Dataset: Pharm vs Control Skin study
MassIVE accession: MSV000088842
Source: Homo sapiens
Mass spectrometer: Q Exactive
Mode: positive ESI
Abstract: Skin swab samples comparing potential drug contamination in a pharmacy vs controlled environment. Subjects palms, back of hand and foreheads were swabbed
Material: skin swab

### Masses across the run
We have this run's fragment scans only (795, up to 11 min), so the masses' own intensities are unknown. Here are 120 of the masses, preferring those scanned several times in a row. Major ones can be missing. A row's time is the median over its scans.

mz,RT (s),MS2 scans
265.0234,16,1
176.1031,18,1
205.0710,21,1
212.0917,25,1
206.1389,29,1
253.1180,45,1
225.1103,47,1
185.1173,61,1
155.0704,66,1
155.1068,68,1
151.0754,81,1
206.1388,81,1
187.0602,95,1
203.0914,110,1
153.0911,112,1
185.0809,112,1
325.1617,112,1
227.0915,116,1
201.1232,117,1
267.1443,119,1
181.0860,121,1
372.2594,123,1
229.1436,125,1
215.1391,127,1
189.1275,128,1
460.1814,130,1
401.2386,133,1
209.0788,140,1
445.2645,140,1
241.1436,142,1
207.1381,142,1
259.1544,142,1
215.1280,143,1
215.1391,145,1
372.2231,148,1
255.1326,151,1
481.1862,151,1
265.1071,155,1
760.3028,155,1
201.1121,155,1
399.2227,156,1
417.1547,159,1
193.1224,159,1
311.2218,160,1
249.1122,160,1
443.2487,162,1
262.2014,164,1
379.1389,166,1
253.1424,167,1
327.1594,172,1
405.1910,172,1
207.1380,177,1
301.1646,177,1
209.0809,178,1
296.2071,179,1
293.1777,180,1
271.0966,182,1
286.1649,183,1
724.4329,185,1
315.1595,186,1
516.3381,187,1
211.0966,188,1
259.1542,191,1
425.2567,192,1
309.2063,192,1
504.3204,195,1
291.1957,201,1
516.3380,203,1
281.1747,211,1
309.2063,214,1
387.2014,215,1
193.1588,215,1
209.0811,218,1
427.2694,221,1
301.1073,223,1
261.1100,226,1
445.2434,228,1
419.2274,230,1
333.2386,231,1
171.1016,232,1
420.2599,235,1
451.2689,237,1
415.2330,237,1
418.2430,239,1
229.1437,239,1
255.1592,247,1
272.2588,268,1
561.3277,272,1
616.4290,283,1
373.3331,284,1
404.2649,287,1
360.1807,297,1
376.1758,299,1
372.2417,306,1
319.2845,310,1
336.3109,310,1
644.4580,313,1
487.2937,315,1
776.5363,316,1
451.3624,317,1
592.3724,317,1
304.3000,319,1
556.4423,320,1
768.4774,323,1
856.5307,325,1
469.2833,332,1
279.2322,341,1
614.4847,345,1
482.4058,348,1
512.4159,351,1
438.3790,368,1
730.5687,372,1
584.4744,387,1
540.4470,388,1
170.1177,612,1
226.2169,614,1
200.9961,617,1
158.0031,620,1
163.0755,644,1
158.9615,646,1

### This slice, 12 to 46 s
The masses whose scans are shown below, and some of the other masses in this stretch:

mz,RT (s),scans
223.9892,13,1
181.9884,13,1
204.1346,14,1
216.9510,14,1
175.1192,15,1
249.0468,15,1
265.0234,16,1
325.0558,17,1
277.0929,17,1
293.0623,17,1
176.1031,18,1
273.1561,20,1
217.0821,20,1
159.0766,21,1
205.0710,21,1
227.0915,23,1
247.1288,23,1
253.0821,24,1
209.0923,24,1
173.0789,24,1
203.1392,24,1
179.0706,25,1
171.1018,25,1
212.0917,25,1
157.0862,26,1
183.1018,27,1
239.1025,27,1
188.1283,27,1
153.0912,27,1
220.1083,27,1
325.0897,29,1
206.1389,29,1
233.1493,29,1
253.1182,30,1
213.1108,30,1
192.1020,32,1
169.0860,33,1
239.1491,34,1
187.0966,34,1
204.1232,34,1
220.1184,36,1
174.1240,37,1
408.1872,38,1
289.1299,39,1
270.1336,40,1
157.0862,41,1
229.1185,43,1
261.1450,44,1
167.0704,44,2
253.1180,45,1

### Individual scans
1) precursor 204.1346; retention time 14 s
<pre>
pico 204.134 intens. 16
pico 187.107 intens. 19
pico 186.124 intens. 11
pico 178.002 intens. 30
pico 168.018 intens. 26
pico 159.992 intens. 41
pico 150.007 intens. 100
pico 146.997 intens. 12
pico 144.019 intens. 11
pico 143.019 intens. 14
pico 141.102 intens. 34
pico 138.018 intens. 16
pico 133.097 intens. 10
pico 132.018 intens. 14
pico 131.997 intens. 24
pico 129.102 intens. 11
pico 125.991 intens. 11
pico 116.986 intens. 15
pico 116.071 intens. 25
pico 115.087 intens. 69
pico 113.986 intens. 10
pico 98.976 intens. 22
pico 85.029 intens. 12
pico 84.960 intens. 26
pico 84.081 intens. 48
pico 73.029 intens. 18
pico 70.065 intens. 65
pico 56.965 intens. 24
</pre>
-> C8H18N3O3+; most likely C8H17N3O3 as [M+H]+. No structure assigned.

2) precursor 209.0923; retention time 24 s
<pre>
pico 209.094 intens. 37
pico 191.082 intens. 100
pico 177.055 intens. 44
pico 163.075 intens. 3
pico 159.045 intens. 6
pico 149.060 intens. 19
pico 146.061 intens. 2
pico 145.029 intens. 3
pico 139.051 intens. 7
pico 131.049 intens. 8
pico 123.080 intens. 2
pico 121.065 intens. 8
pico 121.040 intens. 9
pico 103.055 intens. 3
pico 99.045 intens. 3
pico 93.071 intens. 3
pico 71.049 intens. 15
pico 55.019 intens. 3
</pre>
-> C10H13N2O3+; most likely C10H12N2O3 as [M+H]+. No structure assigned. (p = 0.95).
Chance of each structure for C10H12N2O3 [M+H]+: 2-(butanoylamino)pyridine-3-carboxylic acid, CCCC(=O)Nc1ncccc1C(=O)O (45%) | 2-(2-methylpropanoylamino)pyridine-3-carboxylic acid, CC(C)C(=O)Nc1ncccc1C(=O)O (17%) | other (38%)
Fragment ions: 209.094 precursor | 191.082 C10H11N2O2+ (H2O lost) | 149.060 C9H9O2+ (CH4N2O lost) | 139.051 C6H7N2O2+ (C4H6O lost) | 131.049 C9H7O+ (CH6N2O2 lost) | 121.065 C8H9O+ (C2H4N2O2 lost) | 121.040 C6H5N2O+ (C4H8O2 lost) | 71.049 C4H7O+ (C6H6N2O2 lost)

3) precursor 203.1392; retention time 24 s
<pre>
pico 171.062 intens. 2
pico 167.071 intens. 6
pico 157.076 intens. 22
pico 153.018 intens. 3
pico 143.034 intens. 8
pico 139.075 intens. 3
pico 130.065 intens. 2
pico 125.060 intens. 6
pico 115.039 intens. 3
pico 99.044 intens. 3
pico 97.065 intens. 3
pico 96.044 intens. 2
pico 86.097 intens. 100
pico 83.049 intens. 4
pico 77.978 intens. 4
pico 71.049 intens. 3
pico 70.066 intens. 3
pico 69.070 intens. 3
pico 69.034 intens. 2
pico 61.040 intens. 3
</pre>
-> C9H19N2O3+; most likely C9H18N2O3 as [M+H]+. No structure assigned. (p = 0.91).
Chance of each structure for C9H18N2O3 [M+H]+: Ala-Ile, CCC(C)C(NC(=O)C(C)N)C(=O)O (22%) | Ala-Leu, CC(C)CC(NC(=O)C(C)N)C(=O)O (4%) | other (74%)
Fragment ions: 125.060 C7H9O2+ | 86.097 C5H12N+ (C4H7NO3 lost) | 83.049 C5H7O+ (C4H12N2O2 lost)

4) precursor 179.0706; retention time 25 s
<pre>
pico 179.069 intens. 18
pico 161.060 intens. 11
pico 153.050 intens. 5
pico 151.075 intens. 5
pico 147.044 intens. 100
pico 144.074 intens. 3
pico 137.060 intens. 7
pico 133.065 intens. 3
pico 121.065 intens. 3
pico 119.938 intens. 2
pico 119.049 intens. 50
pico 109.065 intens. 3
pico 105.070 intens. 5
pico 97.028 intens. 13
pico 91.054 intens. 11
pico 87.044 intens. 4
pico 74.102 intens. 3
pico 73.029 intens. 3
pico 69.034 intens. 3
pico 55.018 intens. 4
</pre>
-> Ion formula C10H11O3+; adduct and structure open. (p = 1.00).
Fragment ions: 179.069 precursor | 161.060 C10H9O2+ (H2O lost) | 151.075 C9H11O2+ (CO lost) | 147.044 C9H7O2+ (CH4O lost) | 137.060 C8H9O2+ (C2H2O lost) | 119.049 C8H7O+ (C2H4O2 lost) | 105.070 C8H9+ (C2H2O3 lost) | 97.028 C5H5O2+ (C5H6O lost) | 91.054 C7H7+ (C3H4O3 lost) | 87.044 C4H7O2+ (C6H4O lost) | 55.018 C3H3O+ (C7H8O2 lost)

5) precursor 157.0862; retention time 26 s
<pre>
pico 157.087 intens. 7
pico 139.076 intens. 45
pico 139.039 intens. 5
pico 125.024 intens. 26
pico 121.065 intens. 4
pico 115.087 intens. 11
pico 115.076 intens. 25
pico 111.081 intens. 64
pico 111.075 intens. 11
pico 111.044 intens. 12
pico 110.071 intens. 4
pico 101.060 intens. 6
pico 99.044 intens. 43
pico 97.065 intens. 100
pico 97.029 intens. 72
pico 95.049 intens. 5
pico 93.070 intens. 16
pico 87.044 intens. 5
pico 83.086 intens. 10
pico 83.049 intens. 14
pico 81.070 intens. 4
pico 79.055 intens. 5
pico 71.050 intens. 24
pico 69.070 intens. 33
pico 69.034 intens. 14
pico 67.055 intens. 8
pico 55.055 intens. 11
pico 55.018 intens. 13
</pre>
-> Ion formula C8H13O3+; adduct and structure open. (p = 1.00).
Fragment ions: 157.087 precursor | 139.076 C8H11O2+ (H2O lost) | 121.065 C8H9O+ (2 H2O lost) | 115.076 C6H11O2+ (C2H2O lost) | 111.081 C7H11O+ (CH2O2 lost) | 111.044 C6H7O2+ (C2H6O lost) | 101.060 C5H9O2+ (C3H4O lost) | 99.044 C5H7O2+ (C3H6O lost) | 97.065 C6H9O+ (C2H4O2 lost) | 97.029 C5H5O2+ (C3H8O lost) | 95.049 C6H7O+ (C2H6O2 lost) | 93.070 C7H9+ (CH2O2 + H2O lost) | 87.044 C4H7O2+ (C4H6O lost) | 83.086 C6H11+ (C2H2O3 lost) | 83.049 C5H7O+ (C3H6O2 lost) | 81.070 C6H9+ (C2H4O3 lost) | 79.055 C6H7+ (C2H6O3 lost) | 71.050 C4H7O+ (C4H6O2 lost) | 69.070 C5H9+ (C3H4O3 lost) | 69.034 C4H5O+ (C4H8O2 lost) | 67.055 C5H7+ (C3H6O3 lost) | 55.055 C4H7+ (C4H6O3 lost) | 55.018 C3H3O+ (C5H10O2 lost)

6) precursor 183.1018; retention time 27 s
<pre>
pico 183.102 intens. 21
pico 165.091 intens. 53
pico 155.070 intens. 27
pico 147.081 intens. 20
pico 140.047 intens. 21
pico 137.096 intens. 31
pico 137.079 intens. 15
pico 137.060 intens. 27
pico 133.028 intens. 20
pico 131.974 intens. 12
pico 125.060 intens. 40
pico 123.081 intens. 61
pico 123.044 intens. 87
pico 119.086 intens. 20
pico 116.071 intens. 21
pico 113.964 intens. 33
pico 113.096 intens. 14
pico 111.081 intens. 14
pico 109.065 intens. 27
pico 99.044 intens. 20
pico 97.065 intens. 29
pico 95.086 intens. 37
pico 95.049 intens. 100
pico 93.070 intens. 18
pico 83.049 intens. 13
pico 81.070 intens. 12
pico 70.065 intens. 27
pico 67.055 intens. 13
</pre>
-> Formula only (level 4): C10H14O3, [M+H]+.
Fragment ions: 183.102 precursor | 165.091 C10H13O2+ (H2O lost) | 155.070 C8H11O3+ (C2H4 lost) | 147.081 C10H11O+ (2 H2O lost) | 140.047 C7H8O3+• | 137.096 C9H13O+ (CH2O2 lost) | 137.060 C8H9O2+ (C2H6O lost) | 125.060 C7H9O2+ (C3H6O lost) | 123.081 C8H11O+ (C2H4O2 lost) | 123.044 C7H7O2+ (C3H8O lost) | 119.086 C9H11+ (CH2O2 + H2O lost) | 113.096 C7H13O+ (C3H2O2 lost) | 111.081 C7H11O+ (C3H4O2 lost) | 109.065 C7H9O+ (C3H6O2 lost) | 99.044 C5H7O2+ (C5H8O lost) | 97.065 C6H9O+ (C4H6O2 lost) | 95.086 C7H11+ (C3H4O3 lost) | 95.049 C6H7O+ (C4H8O2 lost) | 93.070 C7H9+ (C3H6O3 lost) | 83.049 C5H7O+ (C5H8O2 lost) | 81.070 C6H9+ (C4H6O3 lost) | 67.055 C5H7+ (C5H8O3 lost)

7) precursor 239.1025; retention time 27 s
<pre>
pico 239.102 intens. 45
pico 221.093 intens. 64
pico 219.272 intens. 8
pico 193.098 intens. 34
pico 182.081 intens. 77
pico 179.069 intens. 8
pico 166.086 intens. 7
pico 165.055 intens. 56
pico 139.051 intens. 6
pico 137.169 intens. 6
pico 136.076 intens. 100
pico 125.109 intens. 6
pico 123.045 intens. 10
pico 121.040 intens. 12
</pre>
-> Formula C11H14N2O4, ion [M+H]+. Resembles Gly-Tyr (NCC(=O)NC(Cc1ccc(O)cc1)C(=O)O) but not peak for peak; possibly an isomer. Compound class: Organic acids and derivatives / Carboxylic acids and derivatives.
Fragment ions: 239.102 precursor | 193.098 C10H13N2O2+ (CH2O2 lost) | 182.081 C9H12NO3+ (C2H3NO lost) | 165.055 C9H9O3+ (C2H6N2O lost) | 136.076 C8H10NO+ (C3H5NO3 lost) | 123.045 C7H7O2+ (C4H8N2O2 lost)

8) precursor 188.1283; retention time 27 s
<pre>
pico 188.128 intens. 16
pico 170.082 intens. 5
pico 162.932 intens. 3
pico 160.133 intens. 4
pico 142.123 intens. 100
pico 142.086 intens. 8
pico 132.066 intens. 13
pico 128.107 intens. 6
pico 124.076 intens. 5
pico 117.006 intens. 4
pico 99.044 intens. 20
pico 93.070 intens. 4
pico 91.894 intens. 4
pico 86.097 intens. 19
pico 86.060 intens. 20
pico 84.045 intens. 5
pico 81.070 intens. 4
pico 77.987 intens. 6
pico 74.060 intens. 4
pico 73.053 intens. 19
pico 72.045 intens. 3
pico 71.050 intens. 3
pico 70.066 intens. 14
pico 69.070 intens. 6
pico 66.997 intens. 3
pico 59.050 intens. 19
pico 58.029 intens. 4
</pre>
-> Ion formula C9H18NO3+; adduct and structure open. (p = 0.99). Likely class: Carboxylic acids and derivatives.
Fragment ions: 188.128 precursor | 160.133 C8H18NO2+ (CO lost) | 142.123 C8H16NO+ (CH2O2 lost) | 142.086 C7H12NO2+ (C2H6O lost) | 132.066 C5H10NO3+ (C4H8 lost) | 128.107 C7H14NO+ (C2H4O2 lost) | 124.076 C7H10NO+ | 99.044 C5H7O2+ (C4H11NO lost) | 86.097 C5H12N+ (C4H6O3 lost) | 86.060 C4H8NO+ (C5H10O2 lost) | 84.045 C4H6NO+ (C5H12O2 lost) | 70.066 C4H8N+ (C5H10O3 lost) | 69.070 C5H9+ (C4H9NO3 lost) | 59.050 C3H7O+ (C6H11NO2 lost)

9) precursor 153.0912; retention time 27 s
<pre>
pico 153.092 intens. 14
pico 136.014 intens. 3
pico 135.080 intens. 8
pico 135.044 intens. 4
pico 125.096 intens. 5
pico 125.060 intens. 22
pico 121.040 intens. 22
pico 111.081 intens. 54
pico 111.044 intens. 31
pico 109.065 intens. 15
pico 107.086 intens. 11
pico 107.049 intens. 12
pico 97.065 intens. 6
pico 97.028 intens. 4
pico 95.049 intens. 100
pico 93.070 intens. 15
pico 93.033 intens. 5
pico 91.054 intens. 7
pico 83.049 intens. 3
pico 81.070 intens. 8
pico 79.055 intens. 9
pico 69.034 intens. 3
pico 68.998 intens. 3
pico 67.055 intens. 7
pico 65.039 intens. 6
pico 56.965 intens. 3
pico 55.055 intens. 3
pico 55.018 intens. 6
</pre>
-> Ion formula C9H13O2+; adduct and structure open. (p = 1.00).
Fragment ions: 153.092 precursor | 135.080 C9H11O+ (H2O lost) | 125.096 C8H13O+ (CO lost) | 125.060 C7H9O2+ (C2H4 lost) | 111.081 C7H11O+ (C2H2O lost) | 111.044 C6H7O2+ (C3H6 lost) | 109.065 C7H9O+ (C2H4O lost) | 107.086 C8H11+ (CH2O2 lost) | 107.049 C7H7O+ (C2H6O lost) | 97.065 C6H9O+ (C3H4O lost) | 97.028 C5H5O2+ (C4H8 lost) | 95.049 C6H7O+ (C3H6O lost) | 93.070 C7H9+ (C2H4O2 lost) | 93.033 C6H5O+ (C3H8O lost) | 91.054 C7H7+ (C2H6O2 lost) | 81.070 C6H9+ (C3H4O2 lost) | 79.055 C6H7+ (C3H6O2 lost) | 67.055 C5H7+ (C4H6O2 lost) | 65.039 C5H5+ (C4H8O2 lost) | 55.018 C3H3O+ (C6H10O lost)

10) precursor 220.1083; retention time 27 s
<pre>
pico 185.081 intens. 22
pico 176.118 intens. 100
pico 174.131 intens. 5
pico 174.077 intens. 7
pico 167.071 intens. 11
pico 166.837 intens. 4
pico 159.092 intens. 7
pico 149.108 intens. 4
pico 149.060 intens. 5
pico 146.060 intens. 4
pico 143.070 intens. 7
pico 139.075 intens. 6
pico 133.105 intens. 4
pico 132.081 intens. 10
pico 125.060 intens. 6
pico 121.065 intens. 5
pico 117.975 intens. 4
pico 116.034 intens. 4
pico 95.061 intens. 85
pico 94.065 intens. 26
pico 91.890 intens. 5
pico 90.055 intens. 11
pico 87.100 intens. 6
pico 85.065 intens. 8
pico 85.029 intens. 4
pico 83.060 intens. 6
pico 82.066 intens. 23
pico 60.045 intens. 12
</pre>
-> C11H14N3O2+; most likely C11H13N3O2 as [M+H]+. No structure assigned. (p = 0.92).
Fragment ions: 176.118 C10H14N3+ (CO2 lost) | 159.092 C10H11N2+ (CH3NO2 lost) | 149.108 C9H13N2+ (C2HNO2 lost) | 149.060 C9H9O2+ (C2H5N3 lost) | 146.060 C9H8NO+ (C2H6N2O lost) | 139.075 C8H11O2+ (C3H3N3 lost) | 132.081 C9H10N+ (C2H4N2O2 lost) | 125.060 C7H9O2+ (C4H5N3 lost) | 121.065 C8H9O+ (C3H5N3O lost) | 95.061 C5H7N2+ (C6H7NO2 lost) | 94.065 C6H8N+ (C5H6N2O2 lost) | 90.055 C3H8NO2+ (C8H6N2 lost) | 85.065 C5H9O+ (C6H5N3O lost) | 85.029 C4H5O2+ (C7H9N3 lost) | 83.060 C4H7N2+ (C7H7NO2 lost) | 82.066 C5H8N+ (C6H6N2O2 lost) | 60.045 C2H6NO+ (C9H8N2O lost)

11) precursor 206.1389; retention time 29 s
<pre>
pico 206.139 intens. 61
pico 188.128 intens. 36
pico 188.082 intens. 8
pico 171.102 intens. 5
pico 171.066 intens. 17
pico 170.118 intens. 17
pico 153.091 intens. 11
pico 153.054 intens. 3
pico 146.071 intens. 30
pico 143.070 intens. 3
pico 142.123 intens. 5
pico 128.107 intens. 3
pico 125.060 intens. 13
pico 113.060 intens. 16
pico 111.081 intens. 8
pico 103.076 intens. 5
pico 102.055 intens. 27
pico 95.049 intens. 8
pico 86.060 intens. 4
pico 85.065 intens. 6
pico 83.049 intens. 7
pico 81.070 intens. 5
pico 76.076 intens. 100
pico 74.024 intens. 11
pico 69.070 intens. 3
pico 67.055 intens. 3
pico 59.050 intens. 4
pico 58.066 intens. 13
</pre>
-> Ion formula C9H20NO4+; adduct and structure open. (p = 1.00).
Fragment ions: 206.139 precursor | 188.128 C9H18NO3+ (H2O lost) | 171.102 C9H15O3+ (H2O + NH3 lost) | 170.118 C9H16NO2+ (2 H2O lost) | 153.091 C9H13O2+ (2 H2O + NH3 lost) | 142.123 C8H16NO+ (CH2O2 + H2O lost) | 125.060 C7H9O2+ | 113.060 C6H9O2+ | 111.081 C7H11O+ | 103.076 C5H11O2+ (C4H9NO2 lost) | 102.055 C4H8NO2+ (C5H12O2 lost) | 95.049 C6H7O+ | 85.065 C5H9O+ (C4H11NO3 lost) | 83.049 C5H7O+ | 81.070 C6H9+ | 76.076 C3H10NO+ (C6H10O3 lost) | 74.024 C2H4NO2+ (C7H16O2 lost) | 58.066 C3H8N+ (C6H12O4 lost)

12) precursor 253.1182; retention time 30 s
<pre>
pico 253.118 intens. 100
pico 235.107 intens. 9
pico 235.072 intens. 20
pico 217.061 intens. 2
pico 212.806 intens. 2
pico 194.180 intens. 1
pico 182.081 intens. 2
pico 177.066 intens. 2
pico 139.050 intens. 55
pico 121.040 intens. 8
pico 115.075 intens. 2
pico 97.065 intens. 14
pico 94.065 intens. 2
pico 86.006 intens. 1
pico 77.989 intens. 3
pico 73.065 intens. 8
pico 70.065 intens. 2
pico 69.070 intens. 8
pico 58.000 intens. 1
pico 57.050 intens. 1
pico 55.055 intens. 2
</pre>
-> C12H17N2O4+; most likely C12H16N2O4 as [M+H]+. No structure assigned. (p = 0.94).
Fragment ions: 253.118 precursor | 235.107 C12H15N2O3+ (H2O lost) | 139.050 C6H7N2O2+ (C6H10O2 lost) | 121.040 C6H5N2O+ (C6H12O3 lost) | 97.065 C6H9O+ (C6H8N2O3 lost) | 73.065 C4H9O+ (C8H8N2O3 lost) | 69.070 C5H9+ (C7H8N2O4 lost)

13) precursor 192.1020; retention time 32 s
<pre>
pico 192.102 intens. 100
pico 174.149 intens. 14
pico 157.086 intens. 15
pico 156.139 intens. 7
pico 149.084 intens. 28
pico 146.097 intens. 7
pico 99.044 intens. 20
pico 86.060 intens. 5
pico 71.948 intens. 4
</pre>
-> Ion formula C11H14NO2+; adduct and structure open. (p = 0.98).
Fragment ions: 192.102 precursor | 149.084 C9H11NO+• | 146.097 C10H12N+ (CH2O2 lost) | 99.044 C5H7O2+ (C6H7N lost) | 86.060 C4H8NO+ (C7H6O lost)

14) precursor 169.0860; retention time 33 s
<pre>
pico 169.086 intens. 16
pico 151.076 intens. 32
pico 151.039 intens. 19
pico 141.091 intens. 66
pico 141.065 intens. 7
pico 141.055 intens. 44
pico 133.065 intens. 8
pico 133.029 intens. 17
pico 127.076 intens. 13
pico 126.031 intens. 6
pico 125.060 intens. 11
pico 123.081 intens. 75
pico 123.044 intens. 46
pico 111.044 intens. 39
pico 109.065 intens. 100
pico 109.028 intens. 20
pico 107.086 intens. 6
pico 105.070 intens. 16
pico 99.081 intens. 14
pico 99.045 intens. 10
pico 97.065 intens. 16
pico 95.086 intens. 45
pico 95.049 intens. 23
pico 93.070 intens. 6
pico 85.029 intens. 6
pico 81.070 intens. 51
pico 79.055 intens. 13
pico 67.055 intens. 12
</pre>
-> Ion formula C9H13O3+; adduct and structure open. (p = 1.00).
Fragment ions: 169.086 precursor | 151.076 C9H11O2+ (H2O lost) | 141.091 C8H13O2+ (CO lost) | 141.055 C7H9O3+ (C2H4 lost) | 133.065 C9H9O+ (2 H2O lost) | 127.076 C7H11O2+ (C2H2O lost) | 125.060 C7H9O2+ (C2H4O lost) | 123.081 C8H11O+ (CH2O2 lost) | 123.044 C7H7O2+ (C2H6O lost) | 111.044 C6H7O2+ (C3H6O lost) | 109.065 C7H9O+ (C2H4O2 lost) | 109.028 C6H5O2+ (C3H8O lost) | 107.086 C8H11+ (CH2O3 lost) | 105.070 C8H9+ (CH2O2 + H2O lost) | 99.081 C6H11O+ (C3H2O2 lost) | 99.045 C5H7O2+ (C4H6O lost) | 97.065 C6H9O+ (C3H4O2 lost) | 95.086 C7H11+ (C2H2O3 lost) | 95.049 C6H7O+ (C3H6O2 lost) | 93.070 C7H9+ (C2H4O3 lost) | 85.029 C4H5O2+ (C5H8O lost) | 81.070 C6H9+ (C3H4O3 lost) | 79.055 C6H7+ (C3H6O3 lost) | 67.055 C5H7+ (C4H6O3 lost)

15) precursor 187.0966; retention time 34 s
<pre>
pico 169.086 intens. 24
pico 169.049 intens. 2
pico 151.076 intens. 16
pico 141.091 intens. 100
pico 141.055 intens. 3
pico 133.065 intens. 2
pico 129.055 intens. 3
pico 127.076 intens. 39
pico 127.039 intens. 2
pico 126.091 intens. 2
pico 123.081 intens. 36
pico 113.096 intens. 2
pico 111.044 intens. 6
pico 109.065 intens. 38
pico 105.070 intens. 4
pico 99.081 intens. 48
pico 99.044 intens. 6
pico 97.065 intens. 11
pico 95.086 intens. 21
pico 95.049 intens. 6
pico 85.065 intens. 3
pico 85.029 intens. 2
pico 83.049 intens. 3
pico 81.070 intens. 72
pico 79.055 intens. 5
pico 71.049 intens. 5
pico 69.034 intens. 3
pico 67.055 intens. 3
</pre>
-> Ion formula C9H15O4+; adduct and structure open. (p = 1.00).
Fragment ions: 169.086 C9H13O3+ (H2O lost) | 151.076 C9H11O2+ (2 H2O lost) | 141.091 C8H13O2+ (CH2O2 lost) | 127.076 C7H11O2+ (C2H4O2 lost) | 123.081 C8H11O+ (CH2O2 + H2O lost) | 111.044 C6H7O2+ (C3H8O2 lost) | 109.065 C7H9O+ (C2H6O3 lost) | 99.081 C6H11O+ (C3H4O3 lost) | 99.044 C5H7O2+ (C4H8O2 lost) | 97.065 C6H9O+ (C3H6O3 lost) | 95.086 C7H11+ (C2H4O4 lost) | 95.049 C6H7O+ (C3H8O3 lost) | 81.070 C6H9+ (C3H6O4 lost) | 79.055 C6H7+ (C3H8O4 lost) | 71.049 C4H7O+ (C5H8O3 lost)

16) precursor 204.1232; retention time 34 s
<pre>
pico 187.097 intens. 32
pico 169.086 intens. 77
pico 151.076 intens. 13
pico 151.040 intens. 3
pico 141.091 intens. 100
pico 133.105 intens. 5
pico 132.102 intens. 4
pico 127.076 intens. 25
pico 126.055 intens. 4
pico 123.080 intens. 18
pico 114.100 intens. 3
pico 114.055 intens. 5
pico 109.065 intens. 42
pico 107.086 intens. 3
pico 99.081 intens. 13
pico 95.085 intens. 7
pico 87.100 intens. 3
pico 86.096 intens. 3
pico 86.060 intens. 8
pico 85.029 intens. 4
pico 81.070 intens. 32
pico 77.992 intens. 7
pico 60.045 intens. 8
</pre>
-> Ion formula C9H18NO4+; adduct and structure open. (p = 1.00).
Fragment ions: 187.097 C9H15O4+ (NH3 lost) | 169.086 C9H13O3+ (H2O + NH3 lost) | 151.076 C9H11O2+ (2 H2O + NH3 lost) | 141.091 C8H13O2+ (CH5NO2 lost) | 127.076 C7H11O2+ (C2H7NO2 lost) | 123.080 C8H11O+ | 109.065 C7H9O+ | 99.081 C6H11O+ (C3H7NO3 lost) | 95.085 C7H11+ (C2H7NO4 lost) | 85.029 C4H5O2+ (C5H13NO2 lost) | 81.070 C6H9+ (C3H9NO4 lost)

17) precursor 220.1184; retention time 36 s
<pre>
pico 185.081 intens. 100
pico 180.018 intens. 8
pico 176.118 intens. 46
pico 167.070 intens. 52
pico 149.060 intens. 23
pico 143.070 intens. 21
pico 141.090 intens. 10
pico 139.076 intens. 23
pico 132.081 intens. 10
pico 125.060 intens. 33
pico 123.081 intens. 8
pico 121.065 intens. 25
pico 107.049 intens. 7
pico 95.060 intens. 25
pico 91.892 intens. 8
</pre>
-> C9H18NO5+; most likely C9H14O5 as [M+NH4]+. No structure assigned. (p = 0.97).
Chance of each structure for C9H14O5 [M+NH4]+: O=C(O)CCC1CCC(CC(=O)O)O1 (in silico) (12%) | other (88%)
Fragment ions: 185.081 C9H13O4+ (H2O + NH3 lost) | 167.070 C9H11O3+ (2 H2O + NH3 lost) | 149.060 C9H9O2+ | 143.070 C7H11O3+ (C2H7NO2 lost) | 141.090 C8H13O2+ (CH5NO3 lost) | 139.076 C8H11O2+ | 125.060 C7H9O2+ | 123.081 C8H11O+ | 121.065 C8H9O+ | 107.049 C7H7O+

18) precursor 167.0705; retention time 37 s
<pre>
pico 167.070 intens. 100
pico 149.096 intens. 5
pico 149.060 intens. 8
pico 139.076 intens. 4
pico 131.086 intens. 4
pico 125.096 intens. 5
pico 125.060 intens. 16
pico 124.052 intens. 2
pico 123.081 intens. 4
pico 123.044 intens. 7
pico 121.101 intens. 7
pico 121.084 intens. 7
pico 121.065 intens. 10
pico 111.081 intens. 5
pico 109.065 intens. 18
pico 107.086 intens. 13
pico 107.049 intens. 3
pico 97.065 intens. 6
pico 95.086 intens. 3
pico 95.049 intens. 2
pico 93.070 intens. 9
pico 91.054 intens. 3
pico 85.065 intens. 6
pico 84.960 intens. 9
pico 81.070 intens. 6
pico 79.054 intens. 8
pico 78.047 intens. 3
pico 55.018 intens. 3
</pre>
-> Ion formula C9H11O3+; adduct and structure open. (p = 1.00).
Fragment ions: 167.070 precursor | 149.060 C9H9O2+ (H2O lost) | 139.076 C8H11O2+ (CO lost) | 125.060 C7H9O2+ (C2H2O lost) | 124.052 C7H8O2+• | 123.081 C8H11O+ (CO2 lost) | 123.044 C7H7O2+ (C2H4O lost) | 121.065 C8H9O+ (CH2O2 lost) | 111.081 C7H11O+ (C2O2 lost) | 109.065 C7H9O+ (C2H2O2 lost) | 107.049 C7H7O+ (C2H4O2 lost) | 97.065 C6H9O+ (C3H2O2 lost) | 95.086 C7H11+ (C2O3 lost) | 95.049 C6H7O+ (C3H4O2 lost) | 93.070 C7H9+ (C2H2O3 lost) | 91.054 C7H7+ (C2H4O3 lost) | 85.065 C5H9O+ (C4H2O2 lost) | 81.070 C6H9+ (C3H2O3 lost) | 79.054 C6H7+ (C3H4O3 lost) | 78.047 C6H6+• | 55.018 C3H3O+ (C6H8O2 lost)

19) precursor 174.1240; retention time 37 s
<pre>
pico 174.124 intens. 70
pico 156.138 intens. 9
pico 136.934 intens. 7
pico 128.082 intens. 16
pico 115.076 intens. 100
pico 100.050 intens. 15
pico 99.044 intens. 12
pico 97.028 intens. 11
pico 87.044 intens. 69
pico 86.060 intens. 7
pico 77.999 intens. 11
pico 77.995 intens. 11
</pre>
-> C7H16N3O2+; most likely C7H15N3O2 as [M+H]+. No structure assigned. (p = 0.95). Likely class: Carboxylic acids and derivatives.
Chance of each structure for C7H15N3O2 [M+H]+: ethyl 4-(diaminomethylideneamino)butanoate, CCOC(=O)CCCNC(=N)N (in silico) (17%) | other (83%)
Fragment ions: 174.124 precursor | 128.082 C5H10N3O+ (C2H6O lost) | 115.076 C6H11O2+ (CH5N3 lost) | 100.050 C3H6N3O+ (C4H10O lost) | 99.044 C5H7O2+ (C2H9N3 lost) | 87.044 C4H7O2+ (C3H9N3 lost) | 86.060 C4H8NO+ (C3H8N2O lost)

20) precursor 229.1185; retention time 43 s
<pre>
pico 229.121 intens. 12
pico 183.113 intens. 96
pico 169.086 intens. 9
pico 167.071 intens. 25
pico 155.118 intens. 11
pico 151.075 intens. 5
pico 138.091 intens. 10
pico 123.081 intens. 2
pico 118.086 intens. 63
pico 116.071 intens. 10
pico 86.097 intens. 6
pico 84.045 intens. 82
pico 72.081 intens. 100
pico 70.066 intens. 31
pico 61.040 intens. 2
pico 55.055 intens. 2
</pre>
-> Ion formula C10H17N2O4+; adduct and structure open. (p = 1.00). Likely class: Carboxylic acids and derivatives.
Chance of each structure for C10H16N2O4 [M+H]+: Pyroglutamylvaline, CC(C)C(NC(=O)C1CCC(=O)N1)C(=O)O (29%) | 3-(3,6-dioxo-5-propan-2-ylpiperazin-2-yl)propanoic acid, CC(C)C1NC(=O)C(CCC(=O)O)NC1=O (7%) | other (64%)
Fragment ions: 229.121 precursor | 183.113 C9H15N2O2+ (CH2O2 lost) | 169.086 C9H13O3+ (CH4N2O lost) | 167.071 C9H11O3+ (CH6N2O lost) | 155.118 C8H15N2O+ (C2H2O3 lost) | 151.075 C9H11O2+ (CH6N2O2 lost) | 138.091 C8H12NO+ (C2H5NO3 lost) | 118.086 C5H12NO2+ (C5H5NO2 lost) | 116.071 C5H10NO2+ (C5H7NO2 lost) | 86.097 C5H12N+ (C5H5NO4 lost) | 84.045 C4H6NO+ (C6H11NO3 lost) | 72.081 C4H10N+ (C6H7NO4 lost) | 70.066 C4H8N+ (C6H9NO4 lost)

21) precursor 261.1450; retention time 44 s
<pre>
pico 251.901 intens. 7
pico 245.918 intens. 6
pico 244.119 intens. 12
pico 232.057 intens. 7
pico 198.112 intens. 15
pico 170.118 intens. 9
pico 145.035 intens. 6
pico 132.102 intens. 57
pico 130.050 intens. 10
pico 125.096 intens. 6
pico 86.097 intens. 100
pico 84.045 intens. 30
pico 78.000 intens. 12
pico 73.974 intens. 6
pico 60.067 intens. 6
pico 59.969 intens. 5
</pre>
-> C11H20N2O5, seen as [M+H]+. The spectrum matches gamma-Glutamylleucine, C(N)(CCC(=O)NC(CC(C)C)C(=O)O)C(=O)O (MSI level 2). A positional isomer or stereoisomer could give the same spectrum.
Fragment ions: 244.119 C11H18NO5+ (NH3 lost) | 198.112 C10H16NO3+ (CH5NO2 lost) | 170.118 C9H16NO2+ (C2H5NO3 lost) | 132.102 C6H14NO2+ (C5H7NO3 lost) | 130.050 C5H8NO3+ (C6H13NO2 lost) | 86.097 C5H12N+ (C6H9NO5 lost) | 84.045 C4H6NO+ (C7H15NO4 lost)

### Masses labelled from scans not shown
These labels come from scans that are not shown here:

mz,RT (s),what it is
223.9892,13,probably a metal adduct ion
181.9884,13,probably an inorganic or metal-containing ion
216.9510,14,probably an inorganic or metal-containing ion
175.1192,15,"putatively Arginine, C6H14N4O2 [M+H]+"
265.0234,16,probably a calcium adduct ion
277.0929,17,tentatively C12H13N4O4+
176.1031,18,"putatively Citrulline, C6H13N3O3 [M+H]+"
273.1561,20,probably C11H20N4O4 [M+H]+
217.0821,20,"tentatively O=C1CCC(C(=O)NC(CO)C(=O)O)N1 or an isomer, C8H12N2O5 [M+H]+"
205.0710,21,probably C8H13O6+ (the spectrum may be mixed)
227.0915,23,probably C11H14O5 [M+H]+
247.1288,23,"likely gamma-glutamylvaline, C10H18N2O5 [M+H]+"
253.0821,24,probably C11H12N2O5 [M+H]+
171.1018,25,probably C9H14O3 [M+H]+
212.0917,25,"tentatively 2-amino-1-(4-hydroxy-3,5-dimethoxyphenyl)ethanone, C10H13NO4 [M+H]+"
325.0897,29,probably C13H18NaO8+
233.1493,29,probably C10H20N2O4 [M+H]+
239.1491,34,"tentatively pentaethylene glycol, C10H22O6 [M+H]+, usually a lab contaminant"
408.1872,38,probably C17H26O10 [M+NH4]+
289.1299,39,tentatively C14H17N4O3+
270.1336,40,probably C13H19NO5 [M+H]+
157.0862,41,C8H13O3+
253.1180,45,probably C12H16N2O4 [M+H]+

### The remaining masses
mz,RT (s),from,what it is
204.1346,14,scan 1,probably C8H17N3O3 [M+H]+
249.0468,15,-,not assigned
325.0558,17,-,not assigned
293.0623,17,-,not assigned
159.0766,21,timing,probably [M+H-NH3]+ of the molecule that gives 176.1031 (putatively Citrulline)
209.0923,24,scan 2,probably C10H12N2O3 [M+H]+
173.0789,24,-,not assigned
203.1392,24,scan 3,probably C9H18N2O3 [M+H]+
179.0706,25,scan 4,C10H11O3+
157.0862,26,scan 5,C8H13O3+
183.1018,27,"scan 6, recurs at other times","probably C10H14O3 [M+H]+ (perhaps background, or a peak's tail)"
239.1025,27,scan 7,"tentatively Gly-Tyr or an isomer, C11H14N2O4 [M+H]+"
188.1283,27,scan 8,C9H18NO3+
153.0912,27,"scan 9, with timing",probably [M+H-H2O]+ of the molecule that gives 171.1018 (C9H14O3)
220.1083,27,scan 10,probably C11H13N3O2 [M+H]+
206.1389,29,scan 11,C9H20NO4+
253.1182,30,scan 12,probably C12H16N2O4 [M+H]+
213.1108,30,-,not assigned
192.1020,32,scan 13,C11H14NO2+
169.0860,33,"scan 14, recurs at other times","C9H13O3+ (perhaps background, or a peak's tail)"
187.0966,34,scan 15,C9H15O4+
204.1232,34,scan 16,C9H18NO4+
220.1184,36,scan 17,probably C9H14O5 [M+NH4]+
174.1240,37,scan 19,probably C7H15N3O2 [M+H]+
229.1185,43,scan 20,C10H17N2O4+
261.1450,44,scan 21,"putatively gamma-Glutamylleucine or an isomer, C11H20N2O5 [M+H]+"
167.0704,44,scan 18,C9H11O3+

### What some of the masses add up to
- At 18 s, 2 masses probably come from one molecule, putatively Citrulline (C6H13N3O3): 176.1031 [M+H]+ and 159.0766 [M+H-NH3]+.
- At 25 s, 2 masses probably come from one molecule, C9H14O3: 171.1018 [M+H]+ and 153.0912 [M+H-H2O]+.